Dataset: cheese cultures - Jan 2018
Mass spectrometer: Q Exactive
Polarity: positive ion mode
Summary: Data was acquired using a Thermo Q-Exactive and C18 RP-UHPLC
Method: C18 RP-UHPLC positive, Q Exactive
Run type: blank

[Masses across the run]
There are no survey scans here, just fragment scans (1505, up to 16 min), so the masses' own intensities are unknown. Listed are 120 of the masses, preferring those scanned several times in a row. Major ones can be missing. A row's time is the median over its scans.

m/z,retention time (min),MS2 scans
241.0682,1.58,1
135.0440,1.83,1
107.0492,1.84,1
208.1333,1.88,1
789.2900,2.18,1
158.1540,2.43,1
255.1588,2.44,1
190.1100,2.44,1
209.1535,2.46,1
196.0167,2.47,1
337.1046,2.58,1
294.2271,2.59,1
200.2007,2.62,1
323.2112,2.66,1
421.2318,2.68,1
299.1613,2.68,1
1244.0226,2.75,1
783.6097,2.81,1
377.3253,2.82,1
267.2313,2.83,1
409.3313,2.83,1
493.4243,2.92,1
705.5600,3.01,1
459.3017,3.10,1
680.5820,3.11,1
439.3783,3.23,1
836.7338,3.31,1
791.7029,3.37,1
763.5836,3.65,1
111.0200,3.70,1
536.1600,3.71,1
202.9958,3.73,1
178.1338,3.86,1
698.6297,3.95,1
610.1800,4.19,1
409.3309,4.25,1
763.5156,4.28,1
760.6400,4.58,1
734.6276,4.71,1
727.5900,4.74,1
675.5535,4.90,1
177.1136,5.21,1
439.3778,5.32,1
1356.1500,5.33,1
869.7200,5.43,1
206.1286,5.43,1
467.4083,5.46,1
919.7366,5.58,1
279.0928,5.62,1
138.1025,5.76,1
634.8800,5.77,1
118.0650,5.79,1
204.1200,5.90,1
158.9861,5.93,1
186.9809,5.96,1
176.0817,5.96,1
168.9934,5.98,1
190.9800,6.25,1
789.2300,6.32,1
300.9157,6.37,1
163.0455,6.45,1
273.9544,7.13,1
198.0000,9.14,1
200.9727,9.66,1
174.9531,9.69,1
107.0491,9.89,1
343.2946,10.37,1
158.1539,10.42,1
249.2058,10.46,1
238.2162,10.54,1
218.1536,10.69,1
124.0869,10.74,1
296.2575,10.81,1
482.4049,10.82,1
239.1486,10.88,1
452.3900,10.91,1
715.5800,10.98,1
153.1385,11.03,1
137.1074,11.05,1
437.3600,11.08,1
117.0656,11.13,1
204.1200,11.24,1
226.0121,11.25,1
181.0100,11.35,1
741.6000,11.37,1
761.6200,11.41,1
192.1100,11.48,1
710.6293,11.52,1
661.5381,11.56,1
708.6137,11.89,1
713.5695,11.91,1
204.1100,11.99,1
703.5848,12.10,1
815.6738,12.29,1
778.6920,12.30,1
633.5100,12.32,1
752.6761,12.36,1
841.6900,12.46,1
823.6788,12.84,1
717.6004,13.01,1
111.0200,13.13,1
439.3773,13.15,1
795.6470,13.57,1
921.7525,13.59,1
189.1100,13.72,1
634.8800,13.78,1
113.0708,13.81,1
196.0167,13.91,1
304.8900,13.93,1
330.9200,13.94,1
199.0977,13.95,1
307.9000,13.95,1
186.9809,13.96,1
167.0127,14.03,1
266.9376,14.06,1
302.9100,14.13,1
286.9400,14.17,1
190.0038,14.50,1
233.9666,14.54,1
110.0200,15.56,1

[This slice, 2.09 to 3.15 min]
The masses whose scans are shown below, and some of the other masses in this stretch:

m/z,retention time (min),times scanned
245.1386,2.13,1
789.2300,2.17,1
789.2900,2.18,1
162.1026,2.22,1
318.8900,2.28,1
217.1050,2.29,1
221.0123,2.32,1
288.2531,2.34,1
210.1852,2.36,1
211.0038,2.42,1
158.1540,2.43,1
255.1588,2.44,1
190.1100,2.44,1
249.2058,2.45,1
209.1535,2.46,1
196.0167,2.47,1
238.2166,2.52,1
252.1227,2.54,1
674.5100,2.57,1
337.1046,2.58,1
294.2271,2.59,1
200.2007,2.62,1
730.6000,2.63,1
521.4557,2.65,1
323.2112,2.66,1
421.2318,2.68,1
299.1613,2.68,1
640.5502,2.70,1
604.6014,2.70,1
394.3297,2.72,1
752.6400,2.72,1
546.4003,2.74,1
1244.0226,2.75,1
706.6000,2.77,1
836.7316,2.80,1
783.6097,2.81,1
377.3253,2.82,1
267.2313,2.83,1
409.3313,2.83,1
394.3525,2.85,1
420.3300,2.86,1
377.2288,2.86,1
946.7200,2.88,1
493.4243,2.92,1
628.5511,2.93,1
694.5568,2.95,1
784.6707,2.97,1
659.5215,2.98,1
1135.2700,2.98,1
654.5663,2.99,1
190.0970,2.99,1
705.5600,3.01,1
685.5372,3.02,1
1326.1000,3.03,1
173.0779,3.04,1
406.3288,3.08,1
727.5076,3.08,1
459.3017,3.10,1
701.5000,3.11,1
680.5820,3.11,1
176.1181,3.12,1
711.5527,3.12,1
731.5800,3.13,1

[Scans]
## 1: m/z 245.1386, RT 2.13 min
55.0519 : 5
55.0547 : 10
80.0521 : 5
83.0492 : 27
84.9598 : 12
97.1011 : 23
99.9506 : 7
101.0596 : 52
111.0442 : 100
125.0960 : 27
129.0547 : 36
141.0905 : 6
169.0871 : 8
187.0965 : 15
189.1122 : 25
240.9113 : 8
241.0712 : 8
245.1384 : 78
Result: The ion is C12H21O5+. Confidence 0.99.
Assigned peaks: m/z 55.0547 C4H7+; m/z 83.0492 C5H7O+; m/z 97.1011 C7H13+; m/z 101.0596 C5H9O2+; m/z 111.0442 C6H7O2+; m/z 125.0960 C8H13O+; m/z 129.0547 C6H9O3+; m/z 141.0905 C8H13O2+; m/z 187.0965 C9H15O4+ (loss of C3H6O); m/z 189.1122 C9H17O4+ (loss of C3H4O); m/z 245.1384 C12H21O5+ precursor

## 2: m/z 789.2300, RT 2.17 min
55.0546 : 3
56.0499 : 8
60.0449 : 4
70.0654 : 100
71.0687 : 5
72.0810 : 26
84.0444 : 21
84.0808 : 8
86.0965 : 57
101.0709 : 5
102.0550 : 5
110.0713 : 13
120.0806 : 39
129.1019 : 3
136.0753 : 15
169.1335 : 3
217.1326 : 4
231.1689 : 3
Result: By mass alone: 120.0806 C8H10N+, 101.0709 C4H9N2O+, 86.0965 C5H12N+, 84.0808 C5H10N+, 84.0444 C4H6NO+, 72.0810 C4H10N+, 70.0654 C4H8N+, 56.0499 C3H6N+.

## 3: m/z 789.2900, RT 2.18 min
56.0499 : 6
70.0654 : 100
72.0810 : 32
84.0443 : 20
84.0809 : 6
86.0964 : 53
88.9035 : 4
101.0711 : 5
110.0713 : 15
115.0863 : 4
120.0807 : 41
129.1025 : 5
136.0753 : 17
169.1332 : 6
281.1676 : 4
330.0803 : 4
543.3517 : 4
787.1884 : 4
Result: By mass alone: 129.1025 C6H13N2O+, 120.0807 C8H10N+, 86.0964 C5H12N+, 84.0809 C5H10N+, 84.0443 C4H6NO+, 72.0810 C4H10N+, 70.0654 C4H8N+, 56.0499 C3H6N+.

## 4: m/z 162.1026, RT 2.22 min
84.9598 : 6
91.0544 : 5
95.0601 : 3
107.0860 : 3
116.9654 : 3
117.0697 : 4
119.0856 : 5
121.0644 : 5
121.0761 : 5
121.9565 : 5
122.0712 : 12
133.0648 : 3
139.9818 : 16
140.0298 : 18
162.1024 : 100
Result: Ion formula probably C9H12N3+. The call may need more than this one scan.

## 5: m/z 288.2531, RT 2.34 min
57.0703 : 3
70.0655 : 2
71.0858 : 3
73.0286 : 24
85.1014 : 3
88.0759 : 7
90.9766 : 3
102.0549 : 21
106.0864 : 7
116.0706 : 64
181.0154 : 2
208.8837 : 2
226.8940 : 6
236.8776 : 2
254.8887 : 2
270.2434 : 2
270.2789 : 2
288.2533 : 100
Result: [M+H]+ of C16H33NO3; probably 2-(dodecylamino)-3-hydroxybutanoic acid, CCCCCCCCCCCCNC(C(=O)O)C(C)O or a near isomer. Confidence 0.76.
Possible structures for C16H33NO3 [M+H]+ (probability): 2-(dodecylamino)-3-hydroxybutanoic acid, CCCCCCCCCCCCNC(C(=O)O)C(C)O (0.17); 3-[2-hydroxydodecyl(methyl)amino]propanoic acid, CCCCCCCCCCC(O)CN(C)CCC(=O)O (0.06); none of these (0.77)
Assigned peaks: m/z 57.0703 C4H9+; m/z 71.0858 C5H11+; m/z 73.0286 C3H5O2+; m/z 88.0759 C4H10NO+; m/z 102.0549 C4H8NO2+; m/z 106.0864 C4H12NO2+; m/z 116.0706 C5H10NO2+; m/z 288.2533 C16H34NO3+ precursor

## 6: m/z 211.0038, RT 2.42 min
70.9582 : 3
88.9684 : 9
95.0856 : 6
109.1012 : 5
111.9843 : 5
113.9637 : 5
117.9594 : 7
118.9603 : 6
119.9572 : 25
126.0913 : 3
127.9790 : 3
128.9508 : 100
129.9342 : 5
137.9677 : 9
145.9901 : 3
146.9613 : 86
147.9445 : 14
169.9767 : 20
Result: Reads as inorganic or metal-containing ion. Confidence 0.80.

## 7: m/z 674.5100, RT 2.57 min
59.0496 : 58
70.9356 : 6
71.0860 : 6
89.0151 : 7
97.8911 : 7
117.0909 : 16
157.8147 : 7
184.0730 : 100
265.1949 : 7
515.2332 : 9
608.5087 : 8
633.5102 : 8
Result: Precursor ion composition C37H73NO7P+; no structure assigned.
Assigned peaks: m/z 59.0496 C3H7O+; m/z 71.0860 C5H11+; m/z 117.0909 C6H13O2+; m/z 184.0730 C5H15NO4P+; m/z 265.1949 C20H25+

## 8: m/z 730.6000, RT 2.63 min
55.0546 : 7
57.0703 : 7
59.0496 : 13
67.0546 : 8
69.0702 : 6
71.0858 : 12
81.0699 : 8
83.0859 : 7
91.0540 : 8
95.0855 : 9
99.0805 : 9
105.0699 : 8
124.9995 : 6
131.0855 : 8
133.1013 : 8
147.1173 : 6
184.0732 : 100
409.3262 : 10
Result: By mass alone: 147.1173 C11H15+, 133.1013 C10H13+, 131.0855 C10H11+, 105.0699 C8H9+, 99.0805 C6H11O+, 95.0855 C7H11+, 91.0540 C7H7+, 83.0859 C6H11+, 81.0699 C6H9+, 71.0858 C5H11+, 69.0702 C5H9+, 67.0546 C5H7+, 59.0496 C3H7O+, 57.0703 C4H9+, 55.0546 C4H7+.

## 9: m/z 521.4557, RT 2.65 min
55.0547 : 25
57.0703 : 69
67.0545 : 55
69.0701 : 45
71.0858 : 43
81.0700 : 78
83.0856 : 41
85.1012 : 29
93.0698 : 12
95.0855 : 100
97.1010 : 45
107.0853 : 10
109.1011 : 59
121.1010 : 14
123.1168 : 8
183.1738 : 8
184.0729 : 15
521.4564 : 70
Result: C33H61O4+; most likely C33H62O5 as [M+H-H2O]+. No structure assigned. Confidence 0.92. Likely class: Glycerolipids.
Assigned peaks: m/z 55.0547 C4H7+; m/z 57.0703 C4H9+; m/z 67.0545 C5H7+; m/z 69.0701 C5H9+; m/z 71.0858 C5H11+; m/z 81.0700 C6H9+; m/z 83.0856 C6H11+; m/z 85.1012 C6H13+; m/z 93.0698 C7H9+; m/z 95.0855 C7H11+; m/z 97.1010 C7H13+; m/z 107.0853 C8H11+; m/z 109.1011 C8H13+; m/z 121.1010 C9H13+; m/z 123.1168 C9H15+; m/z 183.1738 C12H23O+; m/z 521.4564 C33H61O4+ precursor

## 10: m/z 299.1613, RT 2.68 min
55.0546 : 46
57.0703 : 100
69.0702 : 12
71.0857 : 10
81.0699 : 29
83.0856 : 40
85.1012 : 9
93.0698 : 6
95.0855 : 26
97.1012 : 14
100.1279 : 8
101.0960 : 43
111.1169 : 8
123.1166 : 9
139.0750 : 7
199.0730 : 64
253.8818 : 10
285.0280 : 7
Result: [M+H]+ of C12H27O6P; probably Bis(2-butoxyethyl) hydrogen phosphate, CCCCOCCOP(=O)(O)OCCOCCCC or a near isomer. Confidence 0.84.
Possible structures for C12H27O6P [M+H]+ (probability): Bis(2-butoxyethyl) hydrogen phosphate, CCCCOCCOP(=O)(O)OCCOCCCC (0.39); bis[2-(2-methylpropoxy)ethyl] hydrogen phosphate, CC(C)COCCOP(=O)(O)OCCOCC(C)C (0.05); none of these (0.56)
Assigned peaks: m/z 55.0546 C4H7+; m/z 57.0703 C4H9+; m/z 69.0702 C5H9+; m/z 71.0857 C5H11+; m/z 81.0699 C6H9+; m/z 83.0856 C6H11+; m/z 85.1012 C6H13+; m/z 93.0698 C7H9+; m/z 95.0855 C7H11+; m/z 97.1012 C7H13+; m/z 101.0960 C6H13O+; m/z 111.1169 C8H15+; m/z 123.1166 C9H15+; m/z 139.0750 C8H11O2+; m/z 199.0730 C6H16O5P+

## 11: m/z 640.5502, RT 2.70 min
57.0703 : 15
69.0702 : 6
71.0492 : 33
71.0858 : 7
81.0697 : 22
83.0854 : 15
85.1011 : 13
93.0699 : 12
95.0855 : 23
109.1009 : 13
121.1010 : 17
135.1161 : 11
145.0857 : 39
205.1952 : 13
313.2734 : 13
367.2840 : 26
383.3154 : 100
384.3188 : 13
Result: Ion formula probably C38H74NO6+.
Assigned peaks: m/z 57.0703 C4H9+; m/z 69.0702 C5H9+; m/z 71.0492 C4H7O+; m/z 71.0858 C5H11+; m/z 81.0697 C6H9+; m/z 83.0854 C6H11+; m/z 85.1011 C6H13+; m/z 93.0699 C7H9+; m/z 95.0855 C7H11+; m/z 109.1009 C8H13+; m/z 121.1010 C9H13+; m/z 135.1161 C10H15+; m/z 145.0857 C7H13O3+; m/z 205.1952 C15H25+; m/z 313.2734 C19H37O3+; m/z 367.2840 C22H39O4+; m/z 383.3154 C23H43O4+

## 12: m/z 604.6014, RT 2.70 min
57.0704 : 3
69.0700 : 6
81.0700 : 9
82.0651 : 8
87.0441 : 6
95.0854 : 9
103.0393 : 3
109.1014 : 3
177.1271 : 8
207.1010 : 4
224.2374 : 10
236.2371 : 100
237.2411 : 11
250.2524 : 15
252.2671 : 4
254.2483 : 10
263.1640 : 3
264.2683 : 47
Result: ceramide; Cer 40:1;O2; C40H79NO3; [M+H-H2O]+.
Assigned peaks: m/z 69.0700 C5H9+; m/z 81.0700 C6H9+; m/z 82.0651 C5H8N+; m/z 87.0441 C4H7O2+; m/z 95.0854 C7H11+; m/z 177.1271 C12H17O+; m/z 224.2374 C15H30N+; m/z 236.2371 C16H30N+; m/z 250.2524 C17H32N+; m/z 254.2483 C16H32NO+; m/z 264.2683 C18H34N+

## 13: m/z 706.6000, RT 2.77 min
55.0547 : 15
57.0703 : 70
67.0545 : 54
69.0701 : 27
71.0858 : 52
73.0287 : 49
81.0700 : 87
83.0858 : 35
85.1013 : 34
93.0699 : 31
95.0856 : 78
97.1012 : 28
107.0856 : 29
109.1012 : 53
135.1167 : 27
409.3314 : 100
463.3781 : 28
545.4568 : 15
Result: Lipid: TG 40:3 (C43H76O6, [M+NH4]+). Sum composition; the individual chains are not resolved.
Assigned peaks: m/z 55.0547 C4H7+; m/z 57.0703 C4H9+; m/z 67.0545 C5H7+; m/z 69.0701 C5H9+; m/z 71.0858 C5H11+; m/z 73.0287 C3H5O2+; m/z 81.0700 C6H9+; m/z 83.0858 C6H11+; m/z 85.1013 C6H13+; m/z 93.0699 C7H9+; m/z 95.0856 C7H11+; m/z 97.1012 C7H13+; m/z 107.0856 C8H11+; m/z 109.1012 C8H13+; m/z 135.1167 C10H15+; m/z 409.3314 C25H45O4+; m/z 463.3781 C29H51O4+; m/z 545.4568 C35H61O4+

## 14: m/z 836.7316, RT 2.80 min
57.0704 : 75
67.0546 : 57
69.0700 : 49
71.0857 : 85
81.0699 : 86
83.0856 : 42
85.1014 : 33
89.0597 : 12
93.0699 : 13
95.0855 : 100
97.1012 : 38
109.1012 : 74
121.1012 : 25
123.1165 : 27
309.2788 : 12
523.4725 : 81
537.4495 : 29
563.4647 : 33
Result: Ion formula probably C51H98NO7+.
Assigned peaks: m/z 57.0704 C4H9+; m/z 67.0546 C5H7+; m/z 69.0700 C5H9+; m/z 71.0857 C5H11+; m/z 81.0699 C6H9+; m/z 83.0856 C6H11+; m/z 85.1014 C6H13+; m/z 93.0699 C7H9+; m/z 95.0855 C7H11+; m/z 97.1012 C7H13+; m/z 109.1012 C8H13+; m/z 121.1012 C9H13+; m/z 123.1165 C9H15+; m/z 309.2788 C20H37O2+; m/z 523.4725 C33H63O4+; m/z 537.4495 C33H61O5+; m/z 563.4647 C35H63O5+

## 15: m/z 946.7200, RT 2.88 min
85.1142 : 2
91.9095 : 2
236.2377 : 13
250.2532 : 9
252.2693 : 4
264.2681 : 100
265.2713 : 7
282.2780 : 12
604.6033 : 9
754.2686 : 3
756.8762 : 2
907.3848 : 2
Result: C52H100NO13+; most likely C52H99NO13 as [M+H]+. No structure assigned. Confidence 0.99. Likely class: Sphingolipids.
Assigned peaks: m/z 236.2377 C16H30N+; m/z 250.2532 C17H32N+; m/z 252.2693 C17H34N+; m/z 264.2681 C18H34N+; m/z 282.2780 C18H36NO+; m/z 604.6033 C40H78NO2+

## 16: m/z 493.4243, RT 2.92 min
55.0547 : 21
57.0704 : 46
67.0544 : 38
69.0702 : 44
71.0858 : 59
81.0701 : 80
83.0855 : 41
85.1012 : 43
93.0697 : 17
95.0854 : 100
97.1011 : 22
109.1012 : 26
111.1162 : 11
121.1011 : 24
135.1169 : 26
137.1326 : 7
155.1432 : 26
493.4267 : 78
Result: Ion formula probably C31H57O4+.
Assigned peaks: m/z 55.0547 C4H7+; m/z 57.0704 C4H9+; m/z 67.0544 C5H7+; m/z 69.0702 C5H9+; m/z 71.0858 C5H11+; m/z 81.0701 C6H9+; m/z 83.0855 C6H11+; m/z 85.1012 C6H13+; m/z 93.0697 C7H9+; m/z 95.0854 C7H11+; m/z 97.1011 C7H13+; m/z 109.1012 C8H13+; m/z 111.1162 C8H15+; m/z 121.1011 C9H13+; m/z 135.1169 C10H15+; m/z 137.1326 C10H17+; m/z 155.1432 C10H19O+; m/z 493.4267 C31H57O4+ precursor

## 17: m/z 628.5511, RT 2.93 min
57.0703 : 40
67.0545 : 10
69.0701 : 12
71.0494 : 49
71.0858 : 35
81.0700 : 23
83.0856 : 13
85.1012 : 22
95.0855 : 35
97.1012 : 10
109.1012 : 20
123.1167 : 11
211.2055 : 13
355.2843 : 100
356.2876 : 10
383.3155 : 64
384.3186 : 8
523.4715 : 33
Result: C37H74NO6+; most likely C37H70O6 as [M+NH4]+. No structure assigned. Confidence 0.99.
Assigned peaks: m/z 57.0703 C4H9+; m/z 67.0545 C5H7+; m/z 69.0701 C5H9+; m/z 71.0494 C4H7O+; m/z 71.0858 C5H11+; m/z 81.0700 C6H9+; m/z 83.0856 C6H11+; m/z 85.1012 C6H13+; m/z 95.0855 C7H11+; m/z 97.1012 C7H13+; m/z 109.1012 C8H13+; m/z 123.1167 C9H15+; m/z 211.2055 C14H27O+; m/z 355.2843 C21H39O4+; m/z 383.3155 C23H43O4+; m/z 523.4715 C33H63O4+

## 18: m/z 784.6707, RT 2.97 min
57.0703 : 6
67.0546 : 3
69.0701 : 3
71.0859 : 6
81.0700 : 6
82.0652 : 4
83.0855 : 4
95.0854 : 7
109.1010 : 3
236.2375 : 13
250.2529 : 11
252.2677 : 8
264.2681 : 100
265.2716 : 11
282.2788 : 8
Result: A weak lead: HexCer 40:1;O2, C46H89NO8, [M+H]+. Confidence 0.50.
Assigned peaks: m/z 57.0703 C4H9+; m/z 71.0859 C5H11+; m/z 81.0700 C6H9+; m/z 82.0652 C5H8N+; m/z 83.0855 C6H11+; m/z 95.0854 C7H11+; m/z 236.2375 C16H30N+; m/z 250.2529 C17H32N+; m/z 252.2677 C17H34N+; m/z 264.2681 C18H34N+; m/z 282.2788 C18H36NO+

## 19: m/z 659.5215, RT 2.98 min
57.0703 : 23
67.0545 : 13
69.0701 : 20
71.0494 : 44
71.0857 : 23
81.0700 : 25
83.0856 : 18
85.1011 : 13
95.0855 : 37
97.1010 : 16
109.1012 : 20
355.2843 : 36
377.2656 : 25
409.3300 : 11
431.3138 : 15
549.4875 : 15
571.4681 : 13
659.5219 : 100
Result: The ion is C39H72NaO6+. Confidence 0.99.
Assigned peaks: m/z 57.0703 C4H9+; m/z 67.0545 C5H7+; m/z 69.0701 C5H9+; m/z 71.0494 C4H7O+; m/z 71.0857 C5H11+; m/z 81.0700 C6H9+; m/z 83.0856 C6H11+; m/z 85.1011 C6H13+; m/z 95.0855 C7H11+; m/z 97.1010 C7H13+; m/z 109.1012 C8H13+; m/z 355.2843 C21H39O4+; m/z 377.2656 C21H38NaO4+; m/z 431.3138 C25H44NaO4+; m/z 571.4681 C35H64NaO4+ (loss of C4H8O2); m/z 659.5219 C39H72NaO6+ precursor

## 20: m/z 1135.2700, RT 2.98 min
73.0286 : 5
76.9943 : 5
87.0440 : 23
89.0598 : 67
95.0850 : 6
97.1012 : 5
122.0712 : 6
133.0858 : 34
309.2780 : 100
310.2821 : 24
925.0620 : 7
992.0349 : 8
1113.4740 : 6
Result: By mass alone: 97.1012 C7H13+, 95.0850 C7H11+, 89.0598 C4H9O2+, 87.0440 C4H7O2+.

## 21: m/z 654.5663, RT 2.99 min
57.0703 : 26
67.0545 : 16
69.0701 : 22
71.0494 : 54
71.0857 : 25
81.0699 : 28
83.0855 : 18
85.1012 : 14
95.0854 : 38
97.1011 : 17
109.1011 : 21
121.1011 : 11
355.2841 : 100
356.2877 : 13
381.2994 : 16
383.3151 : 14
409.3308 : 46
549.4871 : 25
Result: Ion formula probably C39H76NO6+.
Assigned peaks: m/z 57.0703 C4H9+; m/z 67.0545 C5H7+; m/z 69.0701 C5H9+; m/z 71.0494 C4H7O+; m/z 71.0857 C5H11+; m/z 81.0699 C6H9+; m/z 83.0855 C6H11+; m/z 85.1012 C6H13+; m/z 95.0854 C7H11+; m/z 97.1011 C7H13+; m/z 109.1011 C8H13+; m/z 121.1011 C9H13+; m/z 355.2841 C21H39O4+; m/z 381.2994 C23H41O4+; m/z 383.3151 C23H43O4+; m/z 409.3308 C25H45O4+; m/z 549.4871 C35H65O4+

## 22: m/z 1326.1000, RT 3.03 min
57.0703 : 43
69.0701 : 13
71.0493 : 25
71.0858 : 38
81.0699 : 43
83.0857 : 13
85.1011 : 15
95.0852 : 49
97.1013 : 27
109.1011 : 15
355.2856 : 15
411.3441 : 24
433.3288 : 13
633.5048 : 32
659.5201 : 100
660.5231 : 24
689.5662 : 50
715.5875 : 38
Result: The ion is C82H149O12+. This ion alone may not settle the call. Confidence 0.96.
Assigned peaks: m/z 57.0703 C4H9+; m/z 69.0701 C5H9+; m/z 71.0493 C4H7O+; m/z 71.0858 C5H11+; m/z 81.0699 C6H9+; m/z 83.0857 C6H11+; m/z 85.1011 C6H13+; m/z 95.0852 C7H11+; m/z 97.1013 C7H13+; m/z 109.1011 C8H13+; m/z 355.2856 C21H39O4+; m/z 433.3288 C27H45O4+

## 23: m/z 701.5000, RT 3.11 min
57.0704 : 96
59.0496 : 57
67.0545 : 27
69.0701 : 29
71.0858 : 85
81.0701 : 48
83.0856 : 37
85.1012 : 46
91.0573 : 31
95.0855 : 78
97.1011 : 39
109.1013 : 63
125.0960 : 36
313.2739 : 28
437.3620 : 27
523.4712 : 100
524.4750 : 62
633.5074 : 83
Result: Tentative formulas, best first: C42H69O8+ 0.55. If right, neutral C42H68O8, [M+H]+. Assuming C42H69O8+: peaks explained: 523.4712 C33H63O4+, 437.3620 C27H49O4+, 313.2739 C19H37O3+, 125.0960 C8H13O+, 109.1013 C8H13+, 97.1011 C7H13+, 95.0855 C7H11+, 85.1012 C6H13+, 83.0856 C6H11+, 81.0701 C6H9+, 71.0858 C5H11+, 69.0701 C5H9+, 67.0545 C5H7+, 59.0496 C3H7O+, 57.0704 C4H9+.

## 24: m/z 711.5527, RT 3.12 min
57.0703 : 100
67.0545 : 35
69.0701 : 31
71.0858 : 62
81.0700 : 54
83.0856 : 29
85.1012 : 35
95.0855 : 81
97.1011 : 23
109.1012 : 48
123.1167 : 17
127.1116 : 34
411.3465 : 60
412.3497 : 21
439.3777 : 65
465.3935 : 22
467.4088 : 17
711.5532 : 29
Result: C43H76NaO6+; most likely C43H76O6 as [M+Na]+. No structure assigned. Confidence 0.83.
Assigned peaks: m/z 57.0703 C4H9+; m/z 67.0545 C5H7+; m/z 69.0701 C5H9+; m/z 71.0858 C5H11+; m/z 81.0700 C6H9+; m/z 83.0856 C6H11+; m/z 85.1012 C6H13+; m/z 95.0855 C7H11+; m/z 97.1011 C7H13+; m/z 109.1012 C8H13+; m/z 123.1167 C9H15+; m/z 127.1116 C8H15O+; m/z 711.5532 C43H76NaO6+ precursor

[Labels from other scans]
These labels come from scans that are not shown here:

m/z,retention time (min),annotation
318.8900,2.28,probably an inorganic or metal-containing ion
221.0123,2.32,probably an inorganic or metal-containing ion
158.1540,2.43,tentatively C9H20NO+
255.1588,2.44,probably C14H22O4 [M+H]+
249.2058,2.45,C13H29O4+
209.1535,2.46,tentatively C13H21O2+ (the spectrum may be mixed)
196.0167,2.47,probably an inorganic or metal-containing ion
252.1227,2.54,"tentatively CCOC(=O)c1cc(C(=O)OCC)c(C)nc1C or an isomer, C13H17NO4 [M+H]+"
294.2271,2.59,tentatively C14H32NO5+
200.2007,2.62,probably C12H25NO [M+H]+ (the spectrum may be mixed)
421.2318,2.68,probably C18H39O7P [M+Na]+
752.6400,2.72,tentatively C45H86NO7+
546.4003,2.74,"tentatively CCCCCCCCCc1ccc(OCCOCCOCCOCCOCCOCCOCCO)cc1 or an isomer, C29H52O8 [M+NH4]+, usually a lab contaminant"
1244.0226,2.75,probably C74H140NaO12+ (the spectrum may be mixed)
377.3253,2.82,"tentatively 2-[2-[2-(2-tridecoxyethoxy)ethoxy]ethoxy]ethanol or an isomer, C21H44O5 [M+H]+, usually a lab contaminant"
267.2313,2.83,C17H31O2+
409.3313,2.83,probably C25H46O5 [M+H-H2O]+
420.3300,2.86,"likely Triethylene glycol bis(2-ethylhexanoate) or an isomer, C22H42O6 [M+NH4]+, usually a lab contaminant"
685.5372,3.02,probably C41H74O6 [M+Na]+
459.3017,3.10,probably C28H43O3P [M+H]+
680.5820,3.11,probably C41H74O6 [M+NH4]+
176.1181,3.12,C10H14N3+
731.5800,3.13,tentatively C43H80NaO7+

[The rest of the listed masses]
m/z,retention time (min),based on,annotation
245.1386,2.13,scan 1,C12H21O5+
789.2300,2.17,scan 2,not assigned
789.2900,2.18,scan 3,not assigned
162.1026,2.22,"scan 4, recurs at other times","tentatively C9H12N3+ (perhaps background, or a peak's tail)"
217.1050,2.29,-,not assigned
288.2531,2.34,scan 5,"likely 2-(dodecylamino)-3-hydroxybutanoic acid or an isomer, C16H33NO3 [M+H]+"
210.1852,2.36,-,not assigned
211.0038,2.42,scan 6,probably an inorganic or metal-containing ion
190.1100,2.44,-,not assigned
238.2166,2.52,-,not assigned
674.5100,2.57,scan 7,C37H73NO7P+
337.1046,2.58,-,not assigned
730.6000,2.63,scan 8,not assigned
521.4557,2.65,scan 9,probably C33H62O5 [M+H-H2O]+
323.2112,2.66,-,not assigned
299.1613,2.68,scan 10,"likely Bis(2-butoxyethyl) hydrogen phosphate or an isomer, C12H27O6P [M+H]+, usually a lab contaminant"
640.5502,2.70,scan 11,tentatively C38H74NO6+
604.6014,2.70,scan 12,"Cer 40:1;O2, C40H79NO3 [M+H-H2O]+"
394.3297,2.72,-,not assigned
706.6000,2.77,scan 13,"TG 40:3, C43H76O6 [M+NH4]+"
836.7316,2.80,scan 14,tentatively C51H98NO7+
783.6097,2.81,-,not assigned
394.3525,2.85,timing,"probably [M+NH4]+ of the molecule that gives 377.3253 (C21H44O5), usually a lab contaminant"
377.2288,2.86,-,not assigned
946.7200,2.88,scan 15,probably C52H99NO13 [M+H]+
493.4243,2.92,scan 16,tentatively C31H57O4+
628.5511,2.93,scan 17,probably C37H70O6 [M+NH4]+
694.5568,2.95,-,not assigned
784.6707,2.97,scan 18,"tentatively HexCer 40:1;O2, C46H89NO8 [M+H]+"
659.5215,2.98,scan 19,C39H72NaO6+
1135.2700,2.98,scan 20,not assigned
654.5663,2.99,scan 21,tentatively C39H76NO6+
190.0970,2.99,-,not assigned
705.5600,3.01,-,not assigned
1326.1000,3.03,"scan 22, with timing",probably [2M+H]+ of the molecule that gives 685.5372 (C41H74O6)
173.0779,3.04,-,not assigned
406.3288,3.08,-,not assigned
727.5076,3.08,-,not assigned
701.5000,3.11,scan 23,not assigned
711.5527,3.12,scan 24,probably C43H76O6 [M+Na]+

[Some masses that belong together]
- At 2.82 min, 2 masses probably come from one molecule, tentatively 2-[2-[2-(2-tridecoxyethoxy)ethoxy]ethoxy]ethanol or an isomer (C21H44O5), usually a lab contaminant: 377.3253 [M+H]+ and 394.3525 [M+NH4]+.
- At 3.02 min, 2 masses probably come from one molecule, C41H74O6: 685.5372 [M+Na]+ and 1326.1000 [2M+H]+.